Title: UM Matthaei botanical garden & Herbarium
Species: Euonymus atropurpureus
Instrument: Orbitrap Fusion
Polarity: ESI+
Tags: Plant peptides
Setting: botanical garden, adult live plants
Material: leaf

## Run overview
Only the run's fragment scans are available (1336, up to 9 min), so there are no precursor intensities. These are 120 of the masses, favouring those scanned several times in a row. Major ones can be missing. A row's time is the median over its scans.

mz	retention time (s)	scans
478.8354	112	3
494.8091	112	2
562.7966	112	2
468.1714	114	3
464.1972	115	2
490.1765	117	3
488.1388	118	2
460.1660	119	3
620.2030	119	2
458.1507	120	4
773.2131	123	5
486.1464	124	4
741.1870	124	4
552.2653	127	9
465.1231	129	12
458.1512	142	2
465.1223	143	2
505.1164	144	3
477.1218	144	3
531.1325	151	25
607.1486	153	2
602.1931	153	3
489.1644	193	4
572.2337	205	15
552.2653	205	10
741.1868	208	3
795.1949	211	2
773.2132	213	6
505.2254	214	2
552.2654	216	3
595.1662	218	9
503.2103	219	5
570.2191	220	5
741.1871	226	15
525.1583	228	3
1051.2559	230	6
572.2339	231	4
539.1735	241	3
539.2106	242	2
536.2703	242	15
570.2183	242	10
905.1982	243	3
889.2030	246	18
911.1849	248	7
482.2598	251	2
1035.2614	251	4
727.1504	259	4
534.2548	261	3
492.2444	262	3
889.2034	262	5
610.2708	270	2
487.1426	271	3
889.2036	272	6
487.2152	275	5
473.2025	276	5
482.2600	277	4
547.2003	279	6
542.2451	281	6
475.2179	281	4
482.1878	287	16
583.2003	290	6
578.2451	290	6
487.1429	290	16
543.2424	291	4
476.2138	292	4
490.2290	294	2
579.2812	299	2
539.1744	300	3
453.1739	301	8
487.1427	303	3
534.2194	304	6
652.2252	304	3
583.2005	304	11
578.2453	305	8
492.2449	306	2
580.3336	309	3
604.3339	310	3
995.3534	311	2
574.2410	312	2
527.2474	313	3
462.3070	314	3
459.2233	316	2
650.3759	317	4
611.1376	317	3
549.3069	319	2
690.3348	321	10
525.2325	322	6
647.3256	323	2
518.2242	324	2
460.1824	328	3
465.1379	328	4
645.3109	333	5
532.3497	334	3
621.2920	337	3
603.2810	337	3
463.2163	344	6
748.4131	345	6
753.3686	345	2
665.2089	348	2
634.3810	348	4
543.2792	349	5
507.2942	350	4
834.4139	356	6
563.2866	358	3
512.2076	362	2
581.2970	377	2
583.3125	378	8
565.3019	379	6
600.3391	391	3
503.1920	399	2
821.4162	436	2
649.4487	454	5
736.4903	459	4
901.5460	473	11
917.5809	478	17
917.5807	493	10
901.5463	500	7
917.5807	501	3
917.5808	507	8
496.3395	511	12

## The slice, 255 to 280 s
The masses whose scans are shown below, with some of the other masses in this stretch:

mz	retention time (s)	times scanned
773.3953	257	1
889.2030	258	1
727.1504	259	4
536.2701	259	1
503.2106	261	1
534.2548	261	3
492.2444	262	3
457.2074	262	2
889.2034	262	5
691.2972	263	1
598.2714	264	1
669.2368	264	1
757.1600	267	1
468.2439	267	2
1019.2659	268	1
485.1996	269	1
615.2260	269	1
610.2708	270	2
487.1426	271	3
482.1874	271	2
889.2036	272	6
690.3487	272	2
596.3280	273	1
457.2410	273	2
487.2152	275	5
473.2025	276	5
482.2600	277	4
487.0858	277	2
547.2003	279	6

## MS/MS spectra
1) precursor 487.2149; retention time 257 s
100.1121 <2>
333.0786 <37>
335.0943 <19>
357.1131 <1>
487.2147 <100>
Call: Ion formula probably C21H36NaO11+. Likely class: Fatty Acyls.
Peak assignments:
  333.0786: C11H18NaO10+
  335.0943: C11H20NaO10+
  487.2147: precursor
Structure candidates for C21H36O11 [M+Na]+, most likely first:
  C=CC(C)(CCC=C(C)CO)OC1OC(COC2OCC(O)C(O)C2O)C(O)C(O)C1O (0.37)
  C=CC(C)(CCC=C(C)CO)OC1OC(COC2OCC(O)(CO)C2O)C(O)C(O)C1O (0.05)
  not listed (0.58)

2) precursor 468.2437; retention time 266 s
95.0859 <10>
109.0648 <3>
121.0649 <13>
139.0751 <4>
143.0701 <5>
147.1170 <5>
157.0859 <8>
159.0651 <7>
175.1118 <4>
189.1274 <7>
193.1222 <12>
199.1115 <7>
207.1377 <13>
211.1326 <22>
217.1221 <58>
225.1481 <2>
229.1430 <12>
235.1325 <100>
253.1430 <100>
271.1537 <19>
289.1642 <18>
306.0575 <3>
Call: Likely formula C20H34O11 ([M+NH4]+, ion C20H38NO11+).
Peak assignments:
  95.0859: C7H11+
  121.0649: C8H9O+
  139.0751: C8H11O2+
  143.0701: C7H11O3+
  147.1170: C11H15+
  157.0859: C8H13O3+
  159.0651: C7H11O4+
  175.1118: C12H15O+
  189.1274: C13H17O+
  193.1222: C12H17O2+
  199.1115: C14H15O+
  207.1377: C13H19O2+
  211.1326: C12H19O3+
  217.1221: C14H17O2+
  229.1430: C12H21O4+
  235.1325: C14H19O3+
  253.1430: C14H21O4+
  271.1537: C14H23O5+
  289.1642: C14H25O6+

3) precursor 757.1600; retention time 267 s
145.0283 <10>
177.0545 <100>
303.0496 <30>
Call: Ion formula probably C35H33O19+.
Peak assignments:
  145.0283: C9H5O2+
  177.0545: C10H9O3+
  303.0496: C15H11O7+

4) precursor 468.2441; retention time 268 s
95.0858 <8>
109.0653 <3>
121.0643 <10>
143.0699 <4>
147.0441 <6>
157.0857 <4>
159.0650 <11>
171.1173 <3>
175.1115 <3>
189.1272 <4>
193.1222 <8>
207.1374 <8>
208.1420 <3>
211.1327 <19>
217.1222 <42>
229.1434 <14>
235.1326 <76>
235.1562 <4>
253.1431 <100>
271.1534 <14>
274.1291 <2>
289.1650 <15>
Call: Likely formula C20H34O11 ([M+NH4]+, ion C20H38NO11+).
Peak assignments:
  95.0858: C7H11+
  121.0643: C8H9O+
  143.0699: C7H11O3+
  147.0441: C9H7O2+
  159.0650: C7H11O4+
  193.1222: C12H17O2+
  207.1374: C13H19O2+
  211.1327: C12H19O3+
  217.1222: C14H17O2+
  229.1434: C12H21O4+
  235.1326: C14H19O3+
  253.1431: C14H21O4+
  271.1534: C14H23O5+
  289.1650: C14H25O6+

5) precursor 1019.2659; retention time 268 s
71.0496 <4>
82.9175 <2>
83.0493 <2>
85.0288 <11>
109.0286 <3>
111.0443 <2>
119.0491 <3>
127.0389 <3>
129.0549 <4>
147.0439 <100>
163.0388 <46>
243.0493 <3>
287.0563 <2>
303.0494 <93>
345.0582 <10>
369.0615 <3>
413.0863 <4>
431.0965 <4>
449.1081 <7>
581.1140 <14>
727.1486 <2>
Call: Likely formula C46H50O26 ([M+H]+, ion C46H51O26+).
Peak assignments:
  85.0288: C4H5O2+
  129.0549: C6H9O3+
  147.0439: C9H7O2+
  163.0388: C9H7O3+
  303.0494: C15H11O7+
  431.0965: C21H19O10+
  449.1081: C21H21O11+
  581.1140: C25H25O16+

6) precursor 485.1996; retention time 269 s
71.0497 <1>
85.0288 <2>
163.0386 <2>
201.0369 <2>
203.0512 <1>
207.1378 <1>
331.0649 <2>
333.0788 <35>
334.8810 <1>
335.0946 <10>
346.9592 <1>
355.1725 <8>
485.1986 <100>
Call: The ion is C21H34NaO11+.
Peak assignments:
  85.0288: C4H5O2+
  163.0386: C9H7O3+
  201.0369: C6H10NaO6+
  333.0788: C11H18NaO10+
  335.0946: C11H20NaO10+
  355.1725: C16H28NaO7+
  485.1986: precursor

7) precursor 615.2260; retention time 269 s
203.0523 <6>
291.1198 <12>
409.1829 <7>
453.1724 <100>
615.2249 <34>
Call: Likely formula C26H40O15 ([M+Na]+, ion C26H40NaO15+).
Peak assignments:
  203.0523: C6H12NaO6+
  291.1198: C14H20NaO5+
  409.1829: C19H30NaO8+
  453.1724: C20H30NaO10+
  615.2249: precursor

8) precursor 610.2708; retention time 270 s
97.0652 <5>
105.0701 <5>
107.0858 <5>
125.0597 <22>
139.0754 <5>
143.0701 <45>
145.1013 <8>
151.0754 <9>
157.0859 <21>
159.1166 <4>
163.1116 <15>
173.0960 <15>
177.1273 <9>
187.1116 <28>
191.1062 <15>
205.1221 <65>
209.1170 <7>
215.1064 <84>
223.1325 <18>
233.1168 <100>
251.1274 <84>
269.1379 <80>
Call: Appears at about the same time as scan 7, and the two masses fit one molecule, C26H40O15, as [M+Na]+ there and [M+NH4]+ here. That would make the ion C26H44NO15+.
Peak assignments:
  97.0652: C6H9O+
  105.0701: C8H9+
  107.0858: C8H11+
  125.0597: C7H9O2+
  139.0754: C8H11O2+
  143.0701: C7H11O3+
  145.1013: C11H13+
  151.0754: C9H11O2+
  157.0859: C8H13O3+
  159.1166: C12H15+
  163.1116: C11H15O+
  173.0960: C12H13O+
  177.1273: C12H17O+
  187.1116: C13H15O+
  191.1062: C12H15O2+
  205.1221: C13H17O2+
  209.1170: C12H17O3+
  215.1064: C14H15O2+
  223.1325: C13H19O3+
  233.1168: C14H17O3+
  251.1274: C14H19O4+
  269.1379: C14H21O5+

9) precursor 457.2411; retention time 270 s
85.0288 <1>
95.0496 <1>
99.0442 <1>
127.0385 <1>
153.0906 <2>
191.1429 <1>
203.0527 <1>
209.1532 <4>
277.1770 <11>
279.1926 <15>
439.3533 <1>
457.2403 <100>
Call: Likely formula C21H38O9 ([M+Na]+, ion C21H38NaO9+).
Peak assignments:
  85.0288: C4H5O2+
  95.0496: C6H7O+
  99.0442: C5H7O2+
  127.0385: C6H7O3+
  153.0906: C9H13O2+
  203.0527: C6H12NaO6+
  209.1532: C13H21O2+
  277.1770: C15H26NaO3+
  279.1926: C15H28NaO3+
  457.2403: precursor

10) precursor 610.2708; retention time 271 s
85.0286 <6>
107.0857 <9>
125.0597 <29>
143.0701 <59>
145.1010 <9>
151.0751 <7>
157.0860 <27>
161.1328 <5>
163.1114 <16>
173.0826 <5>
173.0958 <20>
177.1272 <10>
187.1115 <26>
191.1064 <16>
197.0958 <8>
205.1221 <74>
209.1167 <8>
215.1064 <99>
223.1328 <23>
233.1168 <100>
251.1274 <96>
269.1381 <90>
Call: Comes out with scan 7, and the two masses fit one molecule, C26H40O15, as [M+Na]+ there and [M+NH4]+ here. That would make the ion C26H44NO15+.
Peak assignments:
  85.0286: C4H5O2+
  107.0857: C8H11+
  125.0597: C7H9O2+
  143.0701: C7H11O3+
  145.1010: C11H13+
  151.0751: C9H11O2+
  157.0860: C8H13O3+
  161.1328: C12H17+
  163.1114: C11H15O+
  173.0958: C12H13O+
  177.1272: C12H17O+
  187.1115: C13H15O+
  191.1064: C12H15O2+
  197.0958: C14H13O+
  205.1221: C13H17O2+
  209.1167: C12H17O3+
  215.1064: C14H15O2+
  223.1328: C13H19O3+
  233.1168: C14H17O3+
  251.1274: C14H19O4+
  269.1381: C14H21O5+

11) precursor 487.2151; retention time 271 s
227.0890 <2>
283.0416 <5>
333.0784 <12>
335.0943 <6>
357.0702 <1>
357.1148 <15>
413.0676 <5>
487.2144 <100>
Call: Likely formula C21H36O11 ([M+Na]+, ion C21H36NaO11+).
Peak assignments:
  227.0890: C9H16NaO5+
  283.0416: C10H12NaO8+
  333.0784: C11H18NaO10+
  335.0943: C11H20NaO10+
  357.1148: C14H22NaO9+
  487.2144: precursor

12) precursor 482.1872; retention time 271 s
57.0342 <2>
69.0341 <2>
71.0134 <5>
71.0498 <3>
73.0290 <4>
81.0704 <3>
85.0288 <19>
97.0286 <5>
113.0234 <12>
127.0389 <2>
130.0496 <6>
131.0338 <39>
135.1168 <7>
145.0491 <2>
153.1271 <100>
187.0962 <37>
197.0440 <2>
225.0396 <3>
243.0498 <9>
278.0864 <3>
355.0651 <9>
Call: Best formula C19H28O13 as [M+NH4]+; not identified further.
Peak assignments:
  71.0134: C3H3O2+
  73.0290: C3H5O2+
  85.0288: C4H5O2+
  97.0286: C5H5O2+
  113.0234: C5H5O3+
  131.0338: C5H7O4+
  135.1168: C10H15+
  153.1271: C10H17O+
  187.0962: C9H15O4+
  243.0498: C10H11O7+

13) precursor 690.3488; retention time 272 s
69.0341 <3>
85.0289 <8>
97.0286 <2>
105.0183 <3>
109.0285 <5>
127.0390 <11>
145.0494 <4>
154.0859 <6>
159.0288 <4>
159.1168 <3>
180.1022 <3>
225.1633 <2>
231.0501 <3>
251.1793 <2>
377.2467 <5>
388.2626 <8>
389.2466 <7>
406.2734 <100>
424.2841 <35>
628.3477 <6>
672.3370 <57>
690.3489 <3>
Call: Neutral losses: H2O to 672.3370. Tentative formulas, best first: C36H52NO12+ 0.75; C29H57NO15P+ 0.20. If right, neutral C36H51NO12, [M+H]+. Assuming C36H52NO12+: peaks explained: 672.3370 C36H50NO11+, 628.3477 C35H50NO9+, 424.2841 C27H38NO3+, 406.2734 C27H36NO2+, 389.2466 C27H33O2+, 388.2626 C27H34NO+, 377.2467 C26H33O2+, 154.0859 C8H12NO2+, 145.0494 C6H9O4+, 127.0390 C6H7O3+, 109.0285 C6H5O2+, 85.0289 C4H5O2+.

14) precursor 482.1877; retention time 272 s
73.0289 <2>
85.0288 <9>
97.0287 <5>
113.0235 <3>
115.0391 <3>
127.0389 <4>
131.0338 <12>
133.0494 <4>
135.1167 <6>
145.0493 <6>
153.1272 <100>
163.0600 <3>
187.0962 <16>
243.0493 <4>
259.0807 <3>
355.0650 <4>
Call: Formula C19H28O13 ([M+NH4]+), rings plus double bonds: 6. No structure assigned.
Peak assignments:
  85.0288: C4H5O2+
  97.0287: C5H5O2+
  127.0389: C6H7O3+
  131.0338: C5H7O4+
  133.0494: C5H9O4+
  135.1167: C10H15+
  145.0493: C6H9O4+
  153.1272: C10H17O+
  187.0962: C9H15O4+
  243.0493: C10H11O7+

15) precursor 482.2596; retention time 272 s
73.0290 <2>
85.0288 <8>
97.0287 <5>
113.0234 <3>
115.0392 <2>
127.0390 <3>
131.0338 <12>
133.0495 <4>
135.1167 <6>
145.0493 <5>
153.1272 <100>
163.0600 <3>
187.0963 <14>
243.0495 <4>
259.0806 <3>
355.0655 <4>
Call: Appears at about the same time as scan 11, and the two masses fit one molecule, C21H36O11, as [M+Na]+ there and [M+NH4]+ here. That would make the ion C21H40NO11+.
Peak assignments:
  85.0288: C4H5O2+
  97.0287: C5H5O2+
  131.0338: C5H7O4+
  133.0495: C5H9O4+
  135.1167: C10H15+
  145.0493: C6H9O4+
  153.1272: C10H17O+
  187.0963: C9H15O4+
Structure candidates for C21H36O11 [M+NH4]+, most likely first:
  C=CC1(C)CCC(C(C)(C)OC2OC(COC3OCC(O)(CO)C3O)C(O)C(O)C2O)O1 (0.13)
  CC1(C)C2CCC(O)(COC3OC(COC4OCC(O)(CO)C4O)C(O)C(O)C3O)C1C2 (0.04)
  CC1(C)OC2(C)CCC1CC2OC1OC(COC2OCC(O)(CO)C2O)C(O)C(O)C1O (0.04)
  Linalool oxide D 3-[apiosyl-(1->6)-glucoside], C=CC1(C)CCC(OC2OC(COC3OCC(O)(CO)C3O)C(O)C(O)C2O)C(C)(C)O1 (0.04)
  not listed (0.75)

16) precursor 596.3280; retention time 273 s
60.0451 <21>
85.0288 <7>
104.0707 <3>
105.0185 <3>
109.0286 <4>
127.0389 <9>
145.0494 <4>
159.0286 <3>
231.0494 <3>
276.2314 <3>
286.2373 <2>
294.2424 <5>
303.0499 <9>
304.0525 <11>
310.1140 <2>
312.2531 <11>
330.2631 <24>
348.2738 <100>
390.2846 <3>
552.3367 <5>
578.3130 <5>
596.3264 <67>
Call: Likely formula C27H49NO13 ([M+H]+, ion C27H50NO13+).
Peak assignments:
  60.0451: C2H6NO+
  85.0288: C4H5O2+
  127.0389: C6H7O3+
  294.2424: C18H32NO2+
  303.0499: C15H11O7+
  312.2531: C18H34NO3+
  330.2631: C18H36NO4+
  348.2738: C18H38NO5+
  552.3367: C26H50NO11+
  596.3264: precursor

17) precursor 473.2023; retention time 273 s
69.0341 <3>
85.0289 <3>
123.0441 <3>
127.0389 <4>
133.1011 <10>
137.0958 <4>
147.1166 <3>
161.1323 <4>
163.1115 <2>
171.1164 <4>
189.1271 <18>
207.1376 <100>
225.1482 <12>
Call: The ion is C22H33O11+.
Peak assignments:
  127.0389: C6H7O3+
  133.1011: C10H13+
  137.0958: C9H13O+
  171.1164: C13H15+
  189.1271: C13H17O+
  207.1376: C13H19O2+
  225.1482: C13H21O3+

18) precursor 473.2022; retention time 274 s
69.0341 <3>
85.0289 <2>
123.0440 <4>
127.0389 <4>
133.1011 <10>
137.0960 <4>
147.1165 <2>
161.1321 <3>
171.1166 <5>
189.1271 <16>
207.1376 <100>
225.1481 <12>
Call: The ion is C22H33O11+.
Peak assignments:
  123.0440: C7H7O2+
  133.1011: C10H13+
  171.1166: C13H15+
  189.1271: C13H17O+
  207.1376: C13H19O2+
  225.1481: C13H21O3+

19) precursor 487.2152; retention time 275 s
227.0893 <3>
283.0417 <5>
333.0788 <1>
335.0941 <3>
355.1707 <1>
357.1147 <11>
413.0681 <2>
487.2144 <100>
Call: Likely formula C21H36O11 ([M+Na]+, ion C21H36NaO11+).
Peak assignments:
  227.0893: C9H16NaO5+
  283.0417: C10H12NaO8+
  333.0788: C11H18NaO10+
  335.0941: C11H20NaO10+
  357.1147: C14H22NaO9+
  487.2144: precursor

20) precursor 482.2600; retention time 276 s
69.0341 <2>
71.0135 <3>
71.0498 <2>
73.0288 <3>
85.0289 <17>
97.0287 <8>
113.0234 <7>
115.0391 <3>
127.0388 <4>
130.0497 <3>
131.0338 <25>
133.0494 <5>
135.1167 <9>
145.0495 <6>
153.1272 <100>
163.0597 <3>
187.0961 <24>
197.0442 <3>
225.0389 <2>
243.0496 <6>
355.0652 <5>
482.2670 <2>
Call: Elutes with scan 11, and the two masses fit one molecule, C21H36O11, as [M+Na]+ there and [M+NH4]+ here. So this ion is probably C21H40NO11+.
Peak assignments:
  85.0289: C4H5O2+
  97.0287: C5H5O2+
  113.0234: C5H5O3+
  127.0388: C6H7O3+
  131.0338: C5H7O4+
  133.0494: C5H9O4+
  135.1167: C10H15+
  145.0495: C6H9O4+
  153.1272: C10H17O+
  187.0961: C9H15O4+
  243.0496: C10H11O7+

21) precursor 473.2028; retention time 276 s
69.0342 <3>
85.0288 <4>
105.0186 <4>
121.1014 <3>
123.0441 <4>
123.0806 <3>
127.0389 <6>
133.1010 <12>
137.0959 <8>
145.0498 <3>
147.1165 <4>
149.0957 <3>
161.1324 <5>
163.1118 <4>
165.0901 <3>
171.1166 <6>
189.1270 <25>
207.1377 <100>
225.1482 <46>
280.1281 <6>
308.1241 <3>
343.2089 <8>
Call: Likely formula C22H32O11 ([M+H]+, ion C22H33O11+).
Peak assignments:
  85.0288: C4H5O2+
  127.0389: C6H7O3+
  133.1010: C10H13+
  137.0959: C9H13O+
  147.1165: C11H15+
  161.1324: C12H17+
  163.1118: C11H15O+
  171.1166: C13H15+
  189.1270: C13H17O+
  207.1377: C13H19O2+
  225.1482: C13H21O3+

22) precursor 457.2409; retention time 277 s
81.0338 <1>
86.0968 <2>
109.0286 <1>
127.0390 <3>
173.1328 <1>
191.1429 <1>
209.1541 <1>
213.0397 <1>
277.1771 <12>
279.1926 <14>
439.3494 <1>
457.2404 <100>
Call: Neutral losses: C6H12O6 to 277.1771. Small ions: 173.1328 C13H17+, 109.0286 C6H5O2+, 86.0968 C5H12N+. Often a marker: 86.0968 (leucine or isoleucine immonium); isomers are possible.

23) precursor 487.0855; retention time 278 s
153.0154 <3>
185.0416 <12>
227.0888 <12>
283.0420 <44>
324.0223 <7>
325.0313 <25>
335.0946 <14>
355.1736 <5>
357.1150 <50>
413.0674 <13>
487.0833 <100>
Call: The ion is C21H20NaO12+.

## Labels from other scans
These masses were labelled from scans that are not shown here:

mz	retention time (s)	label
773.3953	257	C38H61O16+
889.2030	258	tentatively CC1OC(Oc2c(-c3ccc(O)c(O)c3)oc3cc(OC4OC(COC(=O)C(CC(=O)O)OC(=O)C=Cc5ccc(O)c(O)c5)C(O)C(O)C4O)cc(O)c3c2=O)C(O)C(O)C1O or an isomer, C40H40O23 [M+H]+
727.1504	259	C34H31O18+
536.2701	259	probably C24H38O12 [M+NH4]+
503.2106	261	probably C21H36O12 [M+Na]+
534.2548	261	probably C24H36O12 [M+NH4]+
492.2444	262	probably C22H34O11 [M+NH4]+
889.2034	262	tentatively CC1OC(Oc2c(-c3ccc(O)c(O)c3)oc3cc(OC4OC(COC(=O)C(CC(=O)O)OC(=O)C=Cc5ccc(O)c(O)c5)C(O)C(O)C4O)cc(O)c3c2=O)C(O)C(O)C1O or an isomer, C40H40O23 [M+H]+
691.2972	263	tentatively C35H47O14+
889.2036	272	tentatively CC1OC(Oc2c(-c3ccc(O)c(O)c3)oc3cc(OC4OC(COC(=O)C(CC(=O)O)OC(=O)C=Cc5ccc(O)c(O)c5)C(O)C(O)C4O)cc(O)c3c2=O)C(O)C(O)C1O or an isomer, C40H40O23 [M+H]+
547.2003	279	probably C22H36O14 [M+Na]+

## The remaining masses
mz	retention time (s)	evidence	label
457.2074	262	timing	probably [M+H-H2O]+ of the molecule that gives 492.2444 (C22H34O11)
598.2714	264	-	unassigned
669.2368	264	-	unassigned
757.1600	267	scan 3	tentatively C35H33O19+
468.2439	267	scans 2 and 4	probably C20H34O11 [M+NH4]+
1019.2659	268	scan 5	probably C46H50O26 [M+H]+
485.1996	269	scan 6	C21H34NaO11+
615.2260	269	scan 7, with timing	probably [M+Na]+ of the molecule that gives 610.2708 (C26H40O15)
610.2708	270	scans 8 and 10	probably C26H40O15 [M+NH4]+
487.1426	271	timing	probably [M+Na]+ of the molecule that gives 482.1874 (C19H28O13)
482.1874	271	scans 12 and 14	probably C19H28O13 [M+NH4]+
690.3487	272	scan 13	unassigned
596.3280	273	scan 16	probably C27H49NO13 [M+H]+
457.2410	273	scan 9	probably C21H38O9 [M+Na]+
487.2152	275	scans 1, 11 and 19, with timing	probably [M+Na]+ of the molecule that gives 482.2600 (C21H36O11)
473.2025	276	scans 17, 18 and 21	probably C22H32O11 [M+H]+
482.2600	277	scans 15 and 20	probably C21H36O11 [M+NH4]+
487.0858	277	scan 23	probably C21H20NaO12+

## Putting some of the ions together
- At 262 s, 2 masses probably come from one molecule, C22H34O11: 492.2444 [M+NH4]+ and 457.2074 [M+H-H2O]+.
- At 270 s, 2 masses probably come from one molecule, C26H40O15: 610.2708 [M+NH4]+ and 615.2260 [M+Na]+.
- At 271 s, 2 masses probably come from one molecule, C19H28O13: 482.1874 [M+NH4]+ and 487.1426 [M+Na]+.
- At 277 s, 2 masses probably come from one molecule, C21H36O11: 482.2600 [M+NH4]+ and 487.2152 [M+Na]+.